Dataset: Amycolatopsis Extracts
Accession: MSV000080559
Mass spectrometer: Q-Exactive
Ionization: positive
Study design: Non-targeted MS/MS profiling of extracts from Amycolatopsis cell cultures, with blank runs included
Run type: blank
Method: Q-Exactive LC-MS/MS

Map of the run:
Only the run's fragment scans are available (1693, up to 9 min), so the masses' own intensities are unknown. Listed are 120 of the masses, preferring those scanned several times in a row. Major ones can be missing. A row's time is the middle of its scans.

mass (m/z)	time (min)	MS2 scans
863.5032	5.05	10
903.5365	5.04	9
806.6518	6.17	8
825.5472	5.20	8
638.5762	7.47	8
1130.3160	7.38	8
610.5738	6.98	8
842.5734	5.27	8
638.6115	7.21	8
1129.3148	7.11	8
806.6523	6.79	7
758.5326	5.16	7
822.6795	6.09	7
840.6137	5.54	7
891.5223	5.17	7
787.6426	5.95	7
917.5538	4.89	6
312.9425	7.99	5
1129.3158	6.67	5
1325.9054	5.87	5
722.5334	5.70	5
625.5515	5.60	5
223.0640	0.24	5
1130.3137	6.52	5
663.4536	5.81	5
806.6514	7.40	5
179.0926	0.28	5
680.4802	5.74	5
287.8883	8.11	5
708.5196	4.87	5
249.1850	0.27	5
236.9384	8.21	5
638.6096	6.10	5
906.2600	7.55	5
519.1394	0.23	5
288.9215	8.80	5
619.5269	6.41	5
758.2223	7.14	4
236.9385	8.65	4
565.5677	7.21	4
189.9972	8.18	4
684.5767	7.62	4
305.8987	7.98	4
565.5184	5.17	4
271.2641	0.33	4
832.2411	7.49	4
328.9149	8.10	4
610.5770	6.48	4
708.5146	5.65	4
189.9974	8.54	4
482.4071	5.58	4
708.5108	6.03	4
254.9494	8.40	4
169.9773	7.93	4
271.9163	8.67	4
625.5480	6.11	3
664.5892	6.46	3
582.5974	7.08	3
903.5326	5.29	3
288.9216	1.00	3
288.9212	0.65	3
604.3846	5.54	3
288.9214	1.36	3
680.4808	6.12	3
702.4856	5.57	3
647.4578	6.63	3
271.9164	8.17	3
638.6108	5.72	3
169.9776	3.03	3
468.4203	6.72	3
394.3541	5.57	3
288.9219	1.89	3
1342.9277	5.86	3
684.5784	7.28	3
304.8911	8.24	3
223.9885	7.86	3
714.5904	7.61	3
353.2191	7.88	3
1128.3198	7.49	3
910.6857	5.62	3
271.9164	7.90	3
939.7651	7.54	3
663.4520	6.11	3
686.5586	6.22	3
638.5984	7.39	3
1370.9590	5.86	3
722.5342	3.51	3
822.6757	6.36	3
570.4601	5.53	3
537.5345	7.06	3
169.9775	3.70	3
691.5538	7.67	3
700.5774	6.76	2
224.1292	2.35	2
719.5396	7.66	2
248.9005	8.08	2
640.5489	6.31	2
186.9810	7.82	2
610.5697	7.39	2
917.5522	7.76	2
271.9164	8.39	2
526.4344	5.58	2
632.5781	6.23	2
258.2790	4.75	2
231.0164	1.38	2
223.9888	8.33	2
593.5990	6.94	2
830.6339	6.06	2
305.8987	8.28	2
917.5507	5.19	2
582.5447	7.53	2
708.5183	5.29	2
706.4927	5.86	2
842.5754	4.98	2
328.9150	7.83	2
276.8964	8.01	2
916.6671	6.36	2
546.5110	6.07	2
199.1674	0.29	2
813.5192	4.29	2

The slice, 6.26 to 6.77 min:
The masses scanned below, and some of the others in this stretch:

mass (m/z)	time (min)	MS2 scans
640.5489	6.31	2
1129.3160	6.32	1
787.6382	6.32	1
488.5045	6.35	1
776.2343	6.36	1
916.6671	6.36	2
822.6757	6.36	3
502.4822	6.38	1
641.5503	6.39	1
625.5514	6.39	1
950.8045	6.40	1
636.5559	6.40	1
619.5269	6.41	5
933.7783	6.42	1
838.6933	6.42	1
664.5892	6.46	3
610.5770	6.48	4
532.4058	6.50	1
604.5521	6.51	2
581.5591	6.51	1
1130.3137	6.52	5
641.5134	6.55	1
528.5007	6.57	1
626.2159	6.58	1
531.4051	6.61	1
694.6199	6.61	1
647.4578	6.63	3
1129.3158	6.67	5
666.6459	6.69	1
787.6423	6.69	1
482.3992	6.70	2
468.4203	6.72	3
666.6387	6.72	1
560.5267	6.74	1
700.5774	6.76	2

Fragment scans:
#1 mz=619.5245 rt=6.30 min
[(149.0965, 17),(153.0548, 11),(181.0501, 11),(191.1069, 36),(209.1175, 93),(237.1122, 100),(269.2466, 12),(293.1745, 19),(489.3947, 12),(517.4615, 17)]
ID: Candidate ion formulas, none certain: C34H71N2O7+ 0.13.

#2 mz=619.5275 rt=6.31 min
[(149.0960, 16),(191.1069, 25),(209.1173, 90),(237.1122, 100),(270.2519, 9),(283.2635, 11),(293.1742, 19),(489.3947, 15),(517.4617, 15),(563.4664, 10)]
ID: Candidate ion formulas, none certain: C39H71O5+ 0.40; C34H71N2O7+ 0.15.

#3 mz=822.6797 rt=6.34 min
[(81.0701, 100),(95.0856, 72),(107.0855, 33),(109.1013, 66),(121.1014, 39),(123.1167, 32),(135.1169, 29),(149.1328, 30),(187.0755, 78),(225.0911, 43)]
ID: Peaks explained: 187.0755 C12H11O2+, 109.1013 C8H13+, 95.0856 C7H11+, 81.0701 C6H9+. Likely formula C56H84O3 ([M+NH4]+, ion C56H88NO3+). Likely class: Prenol lipids.

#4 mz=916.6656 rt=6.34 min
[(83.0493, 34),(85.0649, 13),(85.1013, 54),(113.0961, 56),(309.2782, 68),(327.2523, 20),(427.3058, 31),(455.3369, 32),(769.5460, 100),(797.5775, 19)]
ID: Low-mass fragments fit 85.1013 C6H13+.

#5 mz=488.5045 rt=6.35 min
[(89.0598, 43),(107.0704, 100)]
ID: Likely formula C30H62O3 ([M+NH4]+, ion C30H66NO3+).
Ranked candidates for C30H62O3 [M+NH4]+: CCCCCCCCCCCCCCCCCCCCCCCCCCOCCOCCO (in silico): 0.17; 1-[2-(2-tridecoxyethoxy)ethoxy]tridecane, CCCCCCCCCCCCCOCCOCCOCCCCCCCCCCCCC: 0.07; something else: 0.76

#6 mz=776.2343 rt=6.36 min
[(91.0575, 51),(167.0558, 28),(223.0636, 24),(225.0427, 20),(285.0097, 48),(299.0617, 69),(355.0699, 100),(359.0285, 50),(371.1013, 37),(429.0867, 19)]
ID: Likely siloxane background ion.

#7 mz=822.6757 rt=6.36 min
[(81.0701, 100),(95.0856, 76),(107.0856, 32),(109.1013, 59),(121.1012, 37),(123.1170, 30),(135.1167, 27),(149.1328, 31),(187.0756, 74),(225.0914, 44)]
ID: Assigned ions: 187.0756 C12H11O2+, 95.0856 C7H11+, 81.0701 C6H9+. Likely formula C56H84O3 ([M+NH4]+, ion C56H88NO3+). Likely class: Prenol lipids.

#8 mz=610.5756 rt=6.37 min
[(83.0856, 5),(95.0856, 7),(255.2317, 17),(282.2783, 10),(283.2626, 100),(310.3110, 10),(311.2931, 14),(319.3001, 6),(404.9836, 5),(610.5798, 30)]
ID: Ion formula C38H76NO4+; adduct and structure open. A better scan would help confirm this.
Ranked candidates for C38H76NO4 [M]+: bis(2-hexadecanoyloxyethyl)-dimethylazanium, CCCCCCCCCCCCCCCC(=O)OCC[N+](C)(C)CCOC(=O)CCCCCCCCCCCCCCC: 0.15; something else: 0.85

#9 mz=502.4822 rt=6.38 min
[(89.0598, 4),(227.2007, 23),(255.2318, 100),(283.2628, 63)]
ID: Candidate ion formulas, none certain: C30H64NO4+ 0.29.

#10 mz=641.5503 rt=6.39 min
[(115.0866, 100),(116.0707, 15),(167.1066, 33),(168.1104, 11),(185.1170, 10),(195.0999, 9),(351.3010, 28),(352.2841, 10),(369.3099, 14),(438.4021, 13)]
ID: Likely formula C37H72N2O6 ([M+H]+, ion C37H73N2O6+). A better scan would help confirm this.
Ranked candidates for C37H72N2O6 [M+H]+: CCCCCCCCCCCCCC(O)CC(=O)OC(CCCCCCCCCCCCC)CC(=O)NC(CCCN)C(=O)O (in silico): 0.09; CC(C)CCCCCCCCCCC(O)CC(=O)OC(CCCCCCCCCCC(C)C)CC(=O)NC(CCCN)C(=O)O (in silico): 0.04; something else: 0.87

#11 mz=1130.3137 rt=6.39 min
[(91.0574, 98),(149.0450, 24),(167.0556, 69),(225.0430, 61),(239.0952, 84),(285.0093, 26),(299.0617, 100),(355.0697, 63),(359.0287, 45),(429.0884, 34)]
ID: Likely siloxane background ion.

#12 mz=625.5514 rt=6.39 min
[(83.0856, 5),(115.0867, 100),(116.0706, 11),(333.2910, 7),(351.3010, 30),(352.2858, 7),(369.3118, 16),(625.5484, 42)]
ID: Assigned ions: 369.3118 C21H41N2O3+, 351.3010 C21H39N2O2+, 116.0706 C5H10NO2+, 115.0867 C5H11N2O+. [M+H]+ of C37H72N2O5; a weak lead is CCCCCCCCCCCCCCCC(=O)OC(CCCCCCCCCCCCC)CC(=O)NC(CCCN)C(=O)O or something close to it. Likely class: Carboxylic acids and derivatives.
Ranked candidates for C37H72N2O5 [M+H]+: CCCCCCCCCCCCCCCC(=O)OC(CCCCCCCCCCCCC)CC(=O)NC(CCCN)C(=O)O: 0.42; CCCCCCCCCCCCCCCC(=O)OC(CCCCCCCC)CCCCCCC(=O)NC(CCCN)C(=O)O: 0.04; something else: 0.54

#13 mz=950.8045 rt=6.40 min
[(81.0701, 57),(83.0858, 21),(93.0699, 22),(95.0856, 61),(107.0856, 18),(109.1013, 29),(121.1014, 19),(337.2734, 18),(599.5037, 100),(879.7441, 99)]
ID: Assigned product ions: 879.7441 C57H99O6+, 109.1013 C8H13+, 95.0856 C7H11+, 93.0699 C7H9+, 83.0858 C6H11+, 81.0701 C6H9+. Tentative composition C57H108NO9+.

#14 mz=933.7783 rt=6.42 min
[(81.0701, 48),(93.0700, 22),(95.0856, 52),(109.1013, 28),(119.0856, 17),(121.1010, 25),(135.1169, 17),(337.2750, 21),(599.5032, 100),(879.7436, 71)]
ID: Neutral losses: 3 H2O to 879.7436. Tentative composition C57H105O9+.

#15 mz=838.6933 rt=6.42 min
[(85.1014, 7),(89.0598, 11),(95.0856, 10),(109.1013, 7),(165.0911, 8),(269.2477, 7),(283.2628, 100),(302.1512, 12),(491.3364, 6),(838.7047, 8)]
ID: Low-mass fragments fit 89.0598 C4H9O2+, 85.1014 C6H13+.

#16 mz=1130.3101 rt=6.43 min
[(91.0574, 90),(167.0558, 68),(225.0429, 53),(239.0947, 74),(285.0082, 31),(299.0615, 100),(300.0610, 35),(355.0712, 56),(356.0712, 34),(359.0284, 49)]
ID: Likely siloxane background ion.

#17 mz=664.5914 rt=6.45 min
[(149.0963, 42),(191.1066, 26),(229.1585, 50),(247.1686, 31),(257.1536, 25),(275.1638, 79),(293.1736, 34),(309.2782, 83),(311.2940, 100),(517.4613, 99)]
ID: Likely formula C41H74O5 ([M+NH4]+, ion C41H78NO5+). A better scan would help confirm this.

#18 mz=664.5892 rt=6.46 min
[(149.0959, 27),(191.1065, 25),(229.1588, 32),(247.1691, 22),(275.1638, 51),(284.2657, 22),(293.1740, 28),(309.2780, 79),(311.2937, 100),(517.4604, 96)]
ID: Likely formula C41H74O5 ([M+NH4]+, ion C41H78NO5+). A better scan would help confirm this.

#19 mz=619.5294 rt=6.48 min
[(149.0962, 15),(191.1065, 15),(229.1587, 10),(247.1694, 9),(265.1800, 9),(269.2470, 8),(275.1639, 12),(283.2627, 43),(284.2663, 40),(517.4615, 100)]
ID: Tentative composition C39H71O5+. This ion alone may not settle the call.

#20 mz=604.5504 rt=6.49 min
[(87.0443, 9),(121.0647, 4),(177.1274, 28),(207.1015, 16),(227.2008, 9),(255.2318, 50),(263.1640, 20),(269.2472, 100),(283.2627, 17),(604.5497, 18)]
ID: Low-mass fragments fit 87.0443 C4H7O2+. Candidate ion formulas, none certain: C35H74NO6+ 0.48.

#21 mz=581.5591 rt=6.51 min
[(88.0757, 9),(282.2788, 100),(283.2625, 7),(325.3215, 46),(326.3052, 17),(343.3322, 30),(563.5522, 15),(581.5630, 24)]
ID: Neutral losses: H2O to 563.5522. Assigned product ions: 563.5522 C36H71N2O2+, 343.3322 C20H43N2O2+, 326.3052 C20H40NO2+, 325.3215 C20H41N2O+, 282.2788 C18H36NO+, 88.0757 C4H10NO+. [M+H]+ of C36H72N2O3; a weak lead is CCCCCCCCCCCCCCCC(=O)NCCN(CCO)C(=O)CCCCCCCCCCCCCCC or something close to it. Likely class: Fatty Acyls.

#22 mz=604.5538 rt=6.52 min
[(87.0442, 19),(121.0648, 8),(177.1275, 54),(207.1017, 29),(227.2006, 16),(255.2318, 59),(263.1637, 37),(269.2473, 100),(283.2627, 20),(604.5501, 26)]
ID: Low-mass fragments fit 87.0442 C4H7O2+. Candidate ion formulas, none certain: C35H74NO6+ 0.28.

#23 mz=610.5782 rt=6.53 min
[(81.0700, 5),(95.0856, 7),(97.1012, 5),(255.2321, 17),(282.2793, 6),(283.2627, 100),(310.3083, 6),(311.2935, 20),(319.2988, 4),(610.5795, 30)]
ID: Fragments: 311.2935 C20H39O2+, 283.2627 C18H35O2+, 255.2321 C16H31O2+. Tentative composition C38H76NO4+.
Ranked candidates for C38H76NO4 [M]+: bis(2-hexadecanoyloxyethyl)-dimethylazanium, CCCCCCCCCCCCCCCC(=O)OCC[N+](C)(C)CCOC(=O)CCCCCCCCCCCCCCC: 0.36; something else: 0.64

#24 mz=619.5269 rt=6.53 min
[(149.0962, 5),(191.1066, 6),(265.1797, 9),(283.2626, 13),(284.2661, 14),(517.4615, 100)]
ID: Tentative composition C39H71O5+. This ion alone may not settle the call.

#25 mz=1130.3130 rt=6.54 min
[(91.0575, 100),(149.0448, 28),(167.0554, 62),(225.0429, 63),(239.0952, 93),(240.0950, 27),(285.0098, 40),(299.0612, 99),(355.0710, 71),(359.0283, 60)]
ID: Likely siloxane background ion.

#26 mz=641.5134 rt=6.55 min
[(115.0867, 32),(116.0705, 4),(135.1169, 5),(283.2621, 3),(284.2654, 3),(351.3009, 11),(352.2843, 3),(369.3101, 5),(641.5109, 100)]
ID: Tentative composition C39H70NaO5+. This ion alone may not settle the call.

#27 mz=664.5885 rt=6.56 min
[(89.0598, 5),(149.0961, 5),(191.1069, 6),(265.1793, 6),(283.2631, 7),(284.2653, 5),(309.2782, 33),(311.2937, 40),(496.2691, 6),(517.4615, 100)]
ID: Likely formula C41H74O5 ([M+NH4]+, ion C41H78NO5+). A better scan would help confirm this.

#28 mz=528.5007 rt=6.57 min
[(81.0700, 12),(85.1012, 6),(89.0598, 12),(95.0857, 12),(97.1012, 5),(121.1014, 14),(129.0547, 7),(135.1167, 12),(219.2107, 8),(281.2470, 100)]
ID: Likely formula C32H62O4 ([M+NH4]+, ion C32H66NO4+). A better scan would help confirm this.

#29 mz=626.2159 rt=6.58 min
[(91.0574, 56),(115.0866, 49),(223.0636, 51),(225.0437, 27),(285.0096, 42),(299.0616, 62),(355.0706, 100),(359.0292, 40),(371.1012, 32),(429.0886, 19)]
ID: Likely siloxane background ion.

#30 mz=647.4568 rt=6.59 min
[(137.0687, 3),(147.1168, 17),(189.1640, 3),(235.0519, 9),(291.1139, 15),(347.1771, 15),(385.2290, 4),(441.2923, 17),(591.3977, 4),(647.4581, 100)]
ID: Neutral losses: C4H8 to 591.3977. Assigned ions: 591.3977 C38H56O3P+, 189.1640 C14H21+, 147.1168 C11H15+. Tentatively Irgafos 168, CC(C)(C)c1ccc(OP(Oc2ccc(C(C)(C)C)cc2C(C)(C)C)Oc2ccc(C(C)(C)C)cc2C(C)(C)C)c(C(C)(C)C)c1 (C42H63O3P, [M+H]+). Likely class: Benzene and substituted derivatives.
Ranked candidates for C42H63O3P [M+H]+: Irgafos 168, CC(C)(C)c1ccc(OP(Oc2ccc(C(C)(C)C)cc2C(C)(C)C)Oc2ccc(C(C)(C)C)cc2C(C)(C)C)c(C(C)(C)C)c1: 0.62; tris(3,5-ditert-butylphenyl) phosphite, CC(C)(C)c1cc(OP(Oc2cc(C(C)(C)C)cc(C(C)(C)C)c2)Oc2cc(C(C)(C)C)cc(C(C)(C)C)c2)cc(C(C)(C)C)c1: 0.04; something else: 0.34

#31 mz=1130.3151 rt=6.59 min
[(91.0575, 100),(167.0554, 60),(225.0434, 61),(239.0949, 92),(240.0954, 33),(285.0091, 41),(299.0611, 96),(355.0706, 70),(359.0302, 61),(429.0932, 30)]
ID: Likely siloxane background ion.

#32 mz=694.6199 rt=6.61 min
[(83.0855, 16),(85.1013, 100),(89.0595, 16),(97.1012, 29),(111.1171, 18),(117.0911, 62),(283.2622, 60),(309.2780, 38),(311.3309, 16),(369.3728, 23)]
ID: Peaks explained: 283.2622 C18H35O2+, 117.0911 C6H13O2+, 85.1013 C6H13+. Likely formula C39H80O8 ([M+NH4]+, ion C39H84NO8+). Likely class: Organooxygen compounds.
Ranked candidates for C39H80O8 [M+NH4]+: CCCCCCCCCCCCCCCCCCOCC(C)OCC(C)OCC(C)OCC(C)OCC(C)OCC(C)OCC(C)O (in silico): 0.19; CCCCCCCCCCCCCCCCCCOC(C)COC(C)COC(C)COC(C)COC(C)COC(C)COC(C)CO: 0.07; something else: 0.74

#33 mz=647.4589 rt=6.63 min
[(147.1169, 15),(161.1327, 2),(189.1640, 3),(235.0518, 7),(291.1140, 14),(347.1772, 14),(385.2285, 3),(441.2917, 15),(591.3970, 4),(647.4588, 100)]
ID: Neutral losses: C4H8 to 591.3970. Assigned product ions: 591.3970 C38H56O3P+, 189.1640 C14H21+, 161.1327 C12H17+, 147.1169 C11H15+. Tentatively Irgafos 168, CC(C)(C)c1ccc(OP(Oc2ccc(C(C)(C)C)cc2C(C)(C)C)Oc2ccc(C(C)(C)C)cc2C(C)(C)C)c(C(C)(C)C)c1 (C42H63O3P, [M+H]+). Likely class: Benzene and substituted derivatives.
Ranked candidates for C42H63O3P [M+H]+: Irgafos 168, CC(C)(C)c1ccc(OP(Oc2ccc(C(C)(C)C)cc2C(C)(C)C)Oc2ccc(C(C)(C)C)cc2C(C)(C)C)c(C(C)(C)C)c1: 0.62; tris(3,5-ditert-butylphenyl) phosphite, CC(C)(C)c1cc(OP(Oc2cc(C(C)(C)C)cc(C(C)(C)C)c2)Oc2cc(C(C)(C)C)cc(C(C)(C)C)c2)cc(C(C)(C)C)c1: 0.04; something else: 0.34

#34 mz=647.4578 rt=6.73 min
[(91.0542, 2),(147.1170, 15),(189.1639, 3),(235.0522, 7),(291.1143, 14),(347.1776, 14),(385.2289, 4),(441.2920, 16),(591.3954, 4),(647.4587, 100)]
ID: Neutral losses: C4H8 to 591.3954. Assigned product ions: 591.3954 C38H56O3P+, 147.1170 C11H15+. Tentatively Irgafos 168, CC(C)(C)c1ccc(OP(Oc2ccc(C(C)(C)C)cc2C(C)(C)C)Oc2ccc(C(C)(C)C)cc2C(C)(C)C)c(C(C)(C)C)c1 (C42H63O3P, [M+H]+). Likely class: Benzene and substituted derivatives.
Ranked candidates for C42H63O3P [M+H]+: Irgafos 168, CC(C)(C)c1ccc(OP(Oc2ccc(C(C)(C)C)cc2C(C)(C)C)Oc2ccc(C(C)(C)C)cc2C(C)(C)C)c(C(C)(C)C)c1: 0.62; tris(3,5-ditert-butylphenyl) phosphite, CC(C)(C)c1cc(OP(Oc2cc(C(C)(C)C)cc(C(C)(C)C)c2)Oc2cc(C(C)(C)C)cc(C(C)(C)C)c2)cc(C(C)(C)C)c1: 0.04; something else: 0.34

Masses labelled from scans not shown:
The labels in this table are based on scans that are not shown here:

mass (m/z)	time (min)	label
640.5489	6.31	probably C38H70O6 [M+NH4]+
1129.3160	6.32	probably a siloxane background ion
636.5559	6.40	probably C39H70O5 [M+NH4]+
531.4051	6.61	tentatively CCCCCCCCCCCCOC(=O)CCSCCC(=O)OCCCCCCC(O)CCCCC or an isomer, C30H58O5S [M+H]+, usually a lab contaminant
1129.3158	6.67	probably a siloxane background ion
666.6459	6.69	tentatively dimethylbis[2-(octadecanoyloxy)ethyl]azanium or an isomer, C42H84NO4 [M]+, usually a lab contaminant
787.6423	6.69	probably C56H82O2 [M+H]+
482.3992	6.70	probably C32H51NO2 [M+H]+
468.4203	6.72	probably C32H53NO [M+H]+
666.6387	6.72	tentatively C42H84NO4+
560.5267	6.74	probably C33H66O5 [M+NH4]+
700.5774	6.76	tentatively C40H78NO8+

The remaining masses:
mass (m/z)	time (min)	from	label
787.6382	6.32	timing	probably [M+H-H2O]+ of the molecule that gives 822.6757 (C56H84O3)
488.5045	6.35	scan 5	probably C30H62O3 [M+NH4]+
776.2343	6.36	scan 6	probably a siloxane background ion
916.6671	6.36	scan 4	unassigned
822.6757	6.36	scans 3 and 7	probably C56H84O3 [M+NH4]+
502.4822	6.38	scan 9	unassigned
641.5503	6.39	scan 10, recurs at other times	probably C37H72N2O6 [M+H]+ (perhaps background, or a peak's tail)
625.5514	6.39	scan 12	tentatively CCCCCCCCCCCCCCCC(=O)OC(CCCCCCCCCCCCC)CC(=O)NC(CCCN)C(=O)O or an isomer, C37H72N2O5 [M+H]+
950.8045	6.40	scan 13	tentatively C57H108NO9+
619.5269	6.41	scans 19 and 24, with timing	probably [M+H]+ of the molecule that gives 636.5559 (C39H70O5)
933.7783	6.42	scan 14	tentatively C57H105O9+
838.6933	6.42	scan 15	unassigned
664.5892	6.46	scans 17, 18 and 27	probably C41H74O5 [M+NH4]+
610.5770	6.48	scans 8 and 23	probably C38H76NO4+
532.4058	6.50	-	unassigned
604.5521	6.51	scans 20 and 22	unassigned
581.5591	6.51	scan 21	tentatively CCCCCCCCCCCCCCCC(=O)NCCN(CCO)C(=O)CCCCCCCCCCCCCCC or an isomer, C36H72N2O3 [M+H]+, usually a lab contaminant
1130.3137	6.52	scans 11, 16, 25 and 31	probably a siloxane background ion
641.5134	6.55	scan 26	tentatively C39H70NaO5+
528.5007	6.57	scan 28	probably C32H62O4 [M+NH4]+
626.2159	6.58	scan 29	probably a siloxane background ion
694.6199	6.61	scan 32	probably C39H80O8 [M+NH4]+
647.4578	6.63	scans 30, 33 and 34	tentatively Irgafos 168, C42H63O3P [M+H]+, usually a lab contaminant

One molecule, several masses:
- At 6.36 min, 2 masses probably come from one molecule, C56H84O3: 822.6757 [M+NH4]+ and 787.6382 [M+H-H2O]+.
- At 6.40 min, 2 masses probably come from one molecule, C39H70O5: 636.5559 [M+NH4]+ and 619.5269 [M+H]+.